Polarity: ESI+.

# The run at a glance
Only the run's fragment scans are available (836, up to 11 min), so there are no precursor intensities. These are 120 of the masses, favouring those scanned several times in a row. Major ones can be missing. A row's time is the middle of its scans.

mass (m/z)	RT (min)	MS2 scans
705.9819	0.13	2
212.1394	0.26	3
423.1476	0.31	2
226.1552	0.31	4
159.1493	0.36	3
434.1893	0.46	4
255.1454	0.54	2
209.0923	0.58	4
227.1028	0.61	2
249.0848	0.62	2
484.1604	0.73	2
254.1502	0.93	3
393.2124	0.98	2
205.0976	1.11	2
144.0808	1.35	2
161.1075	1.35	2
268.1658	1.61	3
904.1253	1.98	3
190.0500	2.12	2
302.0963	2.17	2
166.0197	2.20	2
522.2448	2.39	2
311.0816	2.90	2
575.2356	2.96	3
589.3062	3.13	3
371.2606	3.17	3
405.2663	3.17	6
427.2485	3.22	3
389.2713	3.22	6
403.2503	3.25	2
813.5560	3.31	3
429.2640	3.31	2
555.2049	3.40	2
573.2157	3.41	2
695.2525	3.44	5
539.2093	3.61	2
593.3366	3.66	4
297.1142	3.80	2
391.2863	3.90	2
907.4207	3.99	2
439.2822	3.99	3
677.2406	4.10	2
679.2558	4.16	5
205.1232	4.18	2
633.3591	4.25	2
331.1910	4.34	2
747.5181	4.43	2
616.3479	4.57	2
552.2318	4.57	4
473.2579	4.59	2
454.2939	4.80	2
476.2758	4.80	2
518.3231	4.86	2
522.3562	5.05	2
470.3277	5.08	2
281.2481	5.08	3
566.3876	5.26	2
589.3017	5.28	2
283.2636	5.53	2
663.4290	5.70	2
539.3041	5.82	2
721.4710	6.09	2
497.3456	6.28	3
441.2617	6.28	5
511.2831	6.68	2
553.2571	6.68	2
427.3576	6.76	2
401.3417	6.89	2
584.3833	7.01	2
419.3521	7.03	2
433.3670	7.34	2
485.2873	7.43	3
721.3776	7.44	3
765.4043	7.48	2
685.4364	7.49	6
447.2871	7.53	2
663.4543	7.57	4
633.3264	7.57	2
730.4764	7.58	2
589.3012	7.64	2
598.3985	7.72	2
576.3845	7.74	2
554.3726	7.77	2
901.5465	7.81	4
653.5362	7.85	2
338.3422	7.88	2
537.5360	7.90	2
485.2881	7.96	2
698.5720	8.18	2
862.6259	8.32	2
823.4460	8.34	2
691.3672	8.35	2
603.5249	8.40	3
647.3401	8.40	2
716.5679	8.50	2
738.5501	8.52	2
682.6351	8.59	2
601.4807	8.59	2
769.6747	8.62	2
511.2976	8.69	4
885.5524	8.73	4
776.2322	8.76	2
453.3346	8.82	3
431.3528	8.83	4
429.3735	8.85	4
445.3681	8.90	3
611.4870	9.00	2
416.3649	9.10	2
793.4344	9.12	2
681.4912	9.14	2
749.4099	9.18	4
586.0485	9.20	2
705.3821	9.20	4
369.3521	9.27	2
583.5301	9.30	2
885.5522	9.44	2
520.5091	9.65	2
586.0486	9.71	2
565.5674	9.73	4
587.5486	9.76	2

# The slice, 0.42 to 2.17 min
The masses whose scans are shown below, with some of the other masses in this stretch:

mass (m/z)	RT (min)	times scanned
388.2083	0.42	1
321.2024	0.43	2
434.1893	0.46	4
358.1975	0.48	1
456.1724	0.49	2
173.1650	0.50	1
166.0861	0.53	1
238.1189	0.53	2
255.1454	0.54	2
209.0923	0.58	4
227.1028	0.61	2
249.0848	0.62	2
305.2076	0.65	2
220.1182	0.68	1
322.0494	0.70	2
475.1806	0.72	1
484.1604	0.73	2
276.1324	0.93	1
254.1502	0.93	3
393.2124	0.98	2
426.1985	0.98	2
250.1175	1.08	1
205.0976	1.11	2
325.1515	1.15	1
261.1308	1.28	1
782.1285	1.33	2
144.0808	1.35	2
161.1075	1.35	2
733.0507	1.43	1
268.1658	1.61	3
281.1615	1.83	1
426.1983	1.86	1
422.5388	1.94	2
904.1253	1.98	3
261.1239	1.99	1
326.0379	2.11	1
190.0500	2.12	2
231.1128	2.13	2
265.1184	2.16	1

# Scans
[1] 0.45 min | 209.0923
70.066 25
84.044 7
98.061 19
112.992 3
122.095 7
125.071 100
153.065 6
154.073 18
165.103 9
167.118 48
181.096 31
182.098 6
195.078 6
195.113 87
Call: Ion formula probably C10H13N2O3+.

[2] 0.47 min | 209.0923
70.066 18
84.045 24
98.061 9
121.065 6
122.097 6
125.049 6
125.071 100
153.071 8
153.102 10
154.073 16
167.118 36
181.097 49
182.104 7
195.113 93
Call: Ion formula probably C10H13N2O3+.
Annotated peaks:
m/z 181.097 C9H13N2O2+
m/z 153.102 C8H13N2O+
m/z 125.071 C6H9N2O+
m/z 122.097 C8H12N+
m/z 121.065 C8H9O+
m/z 98.061 C5H8NO+
m/z 84.045 C4H6NO+
m/z 70.066 C4H8N+
Chance of each structure:
1,7-diazatricyclo[7.3.0.03,7]dodecane-2,6,8-trione, O=C1C2CCC(=O)N2C(=O)C2CCCN12 as [M+H]+ 41%
Cyclo(Pro-Glu), O=C(O)CCC1NC(=O)C2CCCN2C1=O as [M+H-H2O]+ 10%
other 49%

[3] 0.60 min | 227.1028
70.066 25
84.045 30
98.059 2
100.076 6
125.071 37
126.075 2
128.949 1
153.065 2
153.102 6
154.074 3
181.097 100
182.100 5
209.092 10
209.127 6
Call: Tentatively Cyclo(Pro-Glu), O=C(O)CCC1NC(=O)C2CCCN2C1=O or a related isomer (C10H14N2O4, [M+H]+). Class: Carboxylic acids and derivatives.
Annotated peaks:
m/z 209.092 C10H13N2O3+
m/z 181.097 C9H13N2O2+
m/z 153.102 C8H13N2O+
m/z 125.071 C6H9N2O+
m/z 100.076 C5H10NO+
m/z 84.045 C4H6NO+
m/z 70.066 C4H8N+

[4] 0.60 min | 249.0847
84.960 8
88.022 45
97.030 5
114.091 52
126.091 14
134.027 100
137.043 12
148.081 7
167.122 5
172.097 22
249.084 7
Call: Elutes with scan 3, and together they fit one molecule, C10H14N2O4, as [M+H]+ there and [M+Na]+ here. The ion is then C10H14N2NaO4+.

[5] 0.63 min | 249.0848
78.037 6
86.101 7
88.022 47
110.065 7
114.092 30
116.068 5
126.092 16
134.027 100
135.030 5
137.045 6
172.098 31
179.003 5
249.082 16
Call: Elutes with scan 3, and together they fit one molecule, C10H14N2O4, as [M+H]+ there and [M+Na]+ here. The ion is then C10H14N2NaO4+.

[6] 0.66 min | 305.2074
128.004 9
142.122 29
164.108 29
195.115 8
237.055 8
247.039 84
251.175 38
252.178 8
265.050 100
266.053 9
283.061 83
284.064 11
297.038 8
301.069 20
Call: Mass differences fit 3 H2O to 251.175.

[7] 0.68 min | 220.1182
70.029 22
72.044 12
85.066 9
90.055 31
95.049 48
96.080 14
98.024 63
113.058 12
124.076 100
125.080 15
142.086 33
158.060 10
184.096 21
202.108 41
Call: Level 3: C9H17NO5 | [M+H]+ | pantothenic acid or isomer | CC(C)(CO)C(O)C(=O)NCCC(=O)O. (Organic oxygen compounds / Organooxygen compounds).
Annotated peaks:
m/z 202.108 C9H16NO4+
m/z 184.096 C9H14NO3+
m/z 142.086 C7H12NO2+
m/z 124.076 C7H10NO+
m/z 98.024 C4H4NO2+
m/z 96.080 C6H10N+
m/z 95.049 C6H7O+
m/z 90.055 C3H8NO2+
m/z 72.044 C3H6NO+
m/z 70.029 C3H4NO+

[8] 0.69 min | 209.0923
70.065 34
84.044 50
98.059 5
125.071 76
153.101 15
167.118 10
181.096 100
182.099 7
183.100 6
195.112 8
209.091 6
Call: Appears at about the same time as scan 3, and together they fit one molecule, C10H14N2O4, as [M+H]+ there and [M+H-H2O]+ here. That would make the ion C10H13N2O3+.
Annotated peaks:
m/z 209.091 C10H13N2O3+ (precursor)
m/z 125.071 C6H9N2O+
m/z 84.044 C4H6NO+
m/z 70.065 C4H8N+
Chance of each structure:
Cyclo(Pro-Glu), O=C(O)CCC1NC(=O)C2CCCN2C1=O as [M+H-H2O]+ 46%
1,7-diazatricyclo[7.3.0.03,7]dodecane-2,6,8-trione, O=C1C2CCC(=O)N2C(=O)C2CCCN12 as [M+H]+ 5%
other 49%

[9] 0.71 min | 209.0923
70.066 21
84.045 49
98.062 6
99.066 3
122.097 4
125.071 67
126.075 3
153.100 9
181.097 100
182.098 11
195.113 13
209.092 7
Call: Appears at about the same time as scan 3, and the two masses fit one molecule, C10H14N2O4, as [M+H]+ there and [M+H-H2O]+ here. The ion is then C10H13N2O3+.
Annotated peaks:
m/z 209.092 C10H13N2O3+ (precursor)
m/z 181.097 C9H13N2O2+
m/z 125.071 C6H9N2O+
m/z 122.097 C8H12N+
m/z 84.045 C4H6NO+
m/z 70.066 C4H8N+

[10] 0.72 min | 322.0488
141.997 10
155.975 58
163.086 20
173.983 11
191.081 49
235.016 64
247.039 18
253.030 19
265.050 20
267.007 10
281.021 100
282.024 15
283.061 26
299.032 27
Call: Ranked ion formulas (unconfirmed): C13H12N3O5S+ 0.12.

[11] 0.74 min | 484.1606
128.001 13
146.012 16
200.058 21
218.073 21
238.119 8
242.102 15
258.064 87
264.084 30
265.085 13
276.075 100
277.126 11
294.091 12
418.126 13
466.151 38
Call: Mass differences fit H2O to 466.151.

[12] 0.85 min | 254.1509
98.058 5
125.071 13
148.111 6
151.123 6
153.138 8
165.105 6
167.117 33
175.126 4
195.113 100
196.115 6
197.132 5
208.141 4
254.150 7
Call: C12H20N3O3+; most likely C12H19N3O3 as [M+H]+. No structure assigned. Class: Carboxylic acids and derivatives.
Annotated peaks:
m/z 254.150 C12H20N3O3+ (precursor)
m/z 195.113 C10H15N2O2+
m/z 153.138 C9H17N2+
m/z 151.123 C9H15N2+
m/z 125.071 C6H9N2O+
Chance of each structure for C12H19N3O3 [M+H]+:
CC(=O)NCCCC1NC(=O)C2CCCN2C1=O (in silico) 22%
other 78%

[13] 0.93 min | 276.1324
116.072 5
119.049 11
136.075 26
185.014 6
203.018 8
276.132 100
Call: Comes out with scan 12, and the two masses fit one molecule, C12H19N3O3, as [M+H]+ there and [M+Na]+ here. That would make the ion C12H19N3NaO3+.
Annotated peaks:
m/z 276.132 C12H19N3NaO3+ (precursor)
m/z 136.075 C8H10NO+
m/z 119.049 C8H7O+

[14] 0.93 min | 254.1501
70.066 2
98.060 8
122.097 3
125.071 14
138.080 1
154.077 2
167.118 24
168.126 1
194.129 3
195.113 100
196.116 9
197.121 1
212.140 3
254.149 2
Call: C12H20N3O3+; most likely C12H19N3O3 as [M+H]+. No structure assigned. Class: Carboxylic acids and derivatives.
Annotated peaks:
m/z 254.149 C12H20N3O3+ (precursor)
m/z 195.113 C10H15N2O2+
m/z 167.118 C9H15N2O+
m/z 125.071 C6H9N2O+
m/z 98.060 C5H8NO+
Chance of each structure for C12H19N3O3 [M+H]+:
CC(=O)NCCCC1NC(=O)C2CCCN2C1=O (in silico) 22%
other 78%

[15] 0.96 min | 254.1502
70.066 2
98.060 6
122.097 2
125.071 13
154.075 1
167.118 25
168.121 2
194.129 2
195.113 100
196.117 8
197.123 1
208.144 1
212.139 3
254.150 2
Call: C12H20N3O3+; most likely C12H19N3O3 as [M+H]+. No structure assigned. Class: Carboxylic acids and derivatives.
Annotated peaks:
m/z 254.150 C12H20N3O3+ (precursor)
m/z 195.113 C10H15N2O2+
m/z 167.118 C9H15N2O+
m/z 125.071 C6H9N2O+
m/z 98.060 C5H8NO+
Chance of each structure for C12H19N3O3 [M+H]+:
CC(=O)NCCCC1NC(=O)C2CCCN2C1=O (in silico) 22%
other 78%

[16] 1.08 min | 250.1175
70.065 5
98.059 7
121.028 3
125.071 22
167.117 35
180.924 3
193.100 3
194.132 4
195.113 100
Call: Fragments with one fitting formula: 70.065 C4H8N+. Ranked ion formulas (unconfirmed): C12H16N3O3+ 0.19.

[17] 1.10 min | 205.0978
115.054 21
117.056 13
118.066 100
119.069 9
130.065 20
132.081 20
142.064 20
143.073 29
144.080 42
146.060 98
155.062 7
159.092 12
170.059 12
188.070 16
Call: [M+H]+ of Tryptophan (C11H12N2O2); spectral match. NC(Cc1c[nH]c2ccccc12)C(=O)O. (Indoles and derivatives).
Annotated peaks:
m/z 188.070 C11H10NO2+
m/z 159.092 C10H11N2+ tryptophan immonium
m/z 146.060 C9H8NO+
m/z 144.080 C10H10N+
m/z 143.073 C10H9N+•
m/z 142.064 C10H8N+
m/z 132.081 C9H10N+ (piece *Cc1c[nH]c2ccccc12)
m/z 130.065 C9H8N+ indolylmethyl (quinolinium)
m/z 118.066 C8H8N+ (piece *c1c[nH]c2ccccc12)
m/z 115.054 C9H7+

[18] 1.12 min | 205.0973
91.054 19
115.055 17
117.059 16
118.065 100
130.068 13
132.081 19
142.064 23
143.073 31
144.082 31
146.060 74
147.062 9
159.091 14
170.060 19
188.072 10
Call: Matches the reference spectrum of Tryptophan. Formula C11H12N2O2, ion [M+H]+, structure NC(Cc1c[nH]c2ccccc12)C(=O)O. Stereochemistry is not determined. Class: Indoles and derivatives.
Annotated peaks:
m/z 188.072 C11H10NO2+
m/z 170.060 C11H8NO+
m/z 159.091 C10H11N2+ tryptophan immonium
m/z 146.060 C9H8NO+
m/z 144.082 C10H10N+
m/z 143.073 C10H9N+•
m/z 132.081 C9H10N+ (piece *Cc1c[nH]c2ccccc12)
m/z 118.065 C8H8N+ (piece *c1c[nH]c2ccccc12)
m/z 115.055 C9H7+
m/z 91.054 C7H7+

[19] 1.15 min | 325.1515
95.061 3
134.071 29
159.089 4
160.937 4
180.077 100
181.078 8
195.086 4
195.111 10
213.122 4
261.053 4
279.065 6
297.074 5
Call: Fragments with one fitting formula: 134.071 C7H8N3+. Ranked ion formulas (unconfirmed): C14H21N4O5+ 0.15.

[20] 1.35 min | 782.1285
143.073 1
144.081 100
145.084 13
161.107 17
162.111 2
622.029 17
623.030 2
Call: Fragments with one fitting formula: 161.107 C10H13N2+, 144.081 C10H10N+.

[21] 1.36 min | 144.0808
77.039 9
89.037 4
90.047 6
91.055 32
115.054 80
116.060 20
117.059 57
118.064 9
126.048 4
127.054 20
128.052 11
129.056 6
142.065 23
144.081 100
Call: The ion is C10H10N+. Class: Indoles and derivatives.
Annotated peaks:
m/z 144.081 C10H10N+ (precursor)
m/z 127.054 C10H7+
m/z 115.054 C9H7+
m/z 91.055 C7H7+
m/z 77.039 C6H5+

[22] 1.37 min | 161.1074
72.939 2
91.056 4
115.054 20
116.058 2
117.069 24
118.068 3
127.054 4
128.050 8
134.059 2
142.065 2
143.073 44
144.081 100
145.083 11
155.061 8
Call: The ion is C10H13N2+. Class: Indoles and derivatives.
Annotated peaks:
m/z 144.081 C10H10N+
m/z 143.073 C10H9N+•
m/z 115.054 C9H7+

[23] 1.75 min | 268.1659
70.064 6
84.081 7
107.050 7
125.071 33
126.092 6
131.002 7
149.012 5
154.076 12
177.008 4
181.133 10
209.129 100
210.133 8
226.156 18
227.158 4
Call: C13H22N3O3+; most likely C13H21N3O3 as [M+H]+. No structure assigned. Class: Carboxylic acids and derivatives.
Annotated peaks:
m/z 226.156 C11H20N3O2+
m/z 209.129 C11H17N2O2+
m/z 181.133 C10H17N2O+
m/z 126.092 C7H12NO+
m/z 125.071 C6H9N2O+
m/z 107.050 C7H7O+
m/z 84.081 C5H10N+
Chance of each structure for C13H21N3O3 [M+H]+:
CC(=O)NCCCCC1NC(=O)C2CCCN2C1=O (in silico) 21%
other 79%

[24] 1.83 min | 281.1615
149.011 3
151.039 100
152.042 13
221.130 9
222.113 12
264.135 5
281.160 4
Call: C13H21N4O3+; most likely C13H20N4O3 as [M+H]+. No structure assigned.
Annotated peaks:
m/z 281.160 C13H21N4O3+ (precursor)
m/z 264.135 C13H18N3O3+
m/z 222.113 C12H16NO3+
m/z 221.130 C12H17N2O2+
m/z 151.039 C8H7O3+
Chance of each structure for C13H20N4O3 [M+H]+:
COc1cc(C(=O)NCCCCNC(=N)N)ccc1O (in silico) 10%
other 90%

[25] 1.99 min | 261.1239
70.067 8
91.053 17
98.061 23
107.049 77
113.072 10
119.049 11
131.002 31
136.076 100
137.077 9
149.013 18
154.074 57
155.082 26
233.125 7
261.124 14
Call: Tentative: cyclo(tyrosyl-prolyl) (C14H16N2O3, [M+H]+), O=C1C(Cc2ccc(O)cc2)N=C(O)C2CCCN12, or a close isomer. (Carboxylic acids and derivatives).
Annotated peaks:
m/z 261.124 C14H17N2O3+ (precursor)
m/z 155.082 C7H11N2O2+
m/z 154.074 C7H10N2O2+•
m/z 136.076 C8H10NO+
m/z 119.049 C8H7O+
m/z 113.072 C5H9N2O+
m/z 107.049 C7H7O+
m/z 98.061 C5H8NO+

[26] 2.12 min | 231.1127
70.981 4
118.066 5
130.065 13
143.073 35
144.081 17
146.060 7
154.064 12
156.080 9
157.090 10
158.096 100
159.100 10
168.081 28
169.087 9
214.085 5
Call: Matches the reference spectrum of Tetrahydroharman-3-carboxylic acid. Formula C13H14N2O2, ion [M+H]+, structure CC1NC(C(=O)O)Cc2c1[nH]c1ccccc21. Class: Alkaloids and derivatives / Harmala alkaloids.
Annotated peaks:
m/z 214.085 C13H12NO2+
m/z 168.081 C12H10N+
m/z 158.096 C11H12N+
m/z 156.080 C11H10N+
m/z 154.064 C11H8N+
m/z 146.060 C9H8NO+
m/z 144.081 C10H10N+
m/z 143.073 C10H9N+•
m/z 130.065 C9H8N+ indolylmethyl (quinolinium)
m/z 118.066 C8H8N+

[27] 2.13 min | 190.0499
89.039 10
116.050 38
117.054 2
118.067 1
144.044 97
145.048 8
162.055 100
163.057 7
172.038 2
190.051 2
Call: Level 2: Kynurenic acid | C10H7NO3 | [M+H]+ | n1c(C(=O)O)cc(O)c2ccccc12. (Organoheterocyclic compounds / Quinolines and derivatives).
Annotated peaks:
m/z 190.051 C10H8NO3+ (precursor)
m/z 162.055 C9H8NO2+
m/z 144.044 C9H6NO+
m/z 116.050 C8H6N+
m/z 89.039 C7H5+

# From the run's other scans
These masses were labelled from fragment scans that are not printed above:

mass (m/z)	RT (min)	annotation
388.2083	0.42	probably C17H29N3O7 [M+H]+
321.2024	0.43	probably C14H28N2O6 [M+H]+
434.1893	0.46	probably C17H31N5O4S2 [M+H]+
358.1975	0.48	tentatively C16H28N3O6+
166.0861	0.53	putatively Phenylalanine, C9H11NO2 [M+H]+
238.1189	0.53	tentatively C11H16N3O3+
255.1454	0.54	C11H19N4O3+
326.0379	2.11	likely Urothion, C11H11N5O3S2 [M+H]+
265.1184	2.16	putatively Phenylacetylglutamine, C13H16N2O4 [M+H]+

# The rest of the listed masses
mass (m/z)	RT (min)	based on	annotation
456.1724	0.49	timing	probably [M+Na]+ of the molecule that gives 434.1893 (C17H31N5O4S2)
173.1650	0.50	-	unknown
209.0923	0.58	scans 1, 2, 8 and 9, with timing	probably [M+H-H2O]+ of the molecule that gives 227.1028 (tentatively Cyclo(Pro-Glu) or an isomer)
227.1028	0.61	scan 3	tentatively Cyclo(Pro-Glu) or an isomer, C10H14N2O4 [M+H]+
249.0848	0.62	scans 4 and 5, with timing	probably [M+Na]+ of the molecule that gives 227.1028 (tentatively Cyclo(Pro-Glu) or an isomer)
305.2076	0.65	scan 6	unknown
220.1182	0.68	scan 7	tentatively pantothenic acid or an isomer, C9H17NO5 [M+H]+
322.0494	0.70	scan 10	unknown
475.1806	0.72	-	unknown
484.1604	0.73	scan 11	unknown
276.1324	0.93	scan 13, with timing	probably [M+Na]+ of the molecule that gives 254.1502 (C12H19N3O3)
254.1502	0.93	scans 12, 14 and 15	probably C12H19N3O3 [M+H]+
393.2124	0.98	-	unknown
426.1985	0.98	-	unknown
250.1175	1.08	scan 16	unknown
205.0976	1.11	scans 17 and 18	putatively Tryptophan, C11H12N2O2 [M+H]+
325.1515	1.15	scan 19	unknown
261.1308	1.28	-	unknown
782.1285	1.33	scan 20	unknown
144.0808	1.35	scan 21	C10H10N+
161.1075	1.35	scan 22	C10H13N2+
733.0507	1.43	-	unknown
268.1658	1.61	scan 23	probably C13H21N3O3 [M+H]+
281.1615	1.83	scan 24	probably C13H20N4O3 [M+H]+
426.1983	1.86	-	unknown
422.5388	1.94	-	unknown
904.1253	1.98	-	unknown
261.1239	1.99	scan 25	tentatively cyclo(tyrosyl-prolyl) or an isomer, C14H16N2O3 [M+H]+
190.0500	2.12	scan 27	putatively Kynurenic acid, C10H7NO3 [M+H]+
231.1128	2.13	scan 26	putatively Tetrahydroharman-3-carboxylic acid, C13H14N2O2 [M+H]+

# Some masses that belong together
- At 0.46 min, 2 masses probably come from one molecule, C17H31N5O4S2: 434.1893 [M+H]+ and 456.1724 [M+Na]+.
- At 0.61 min, 3 masses probably come from one molecule, tentatively Cyclo(Pro-Glu) or an isomer (C10H14N2O4): 227.1028 [M+H]+, 249.0848 [M+Na]+ and 209.0923 [M+H-H2O]+.
- At 0.93 min, 2 masses probably come from one molecule, C12H19N3O3: 254.1502 [M+H]+ and 276.1324 [M+Na]+.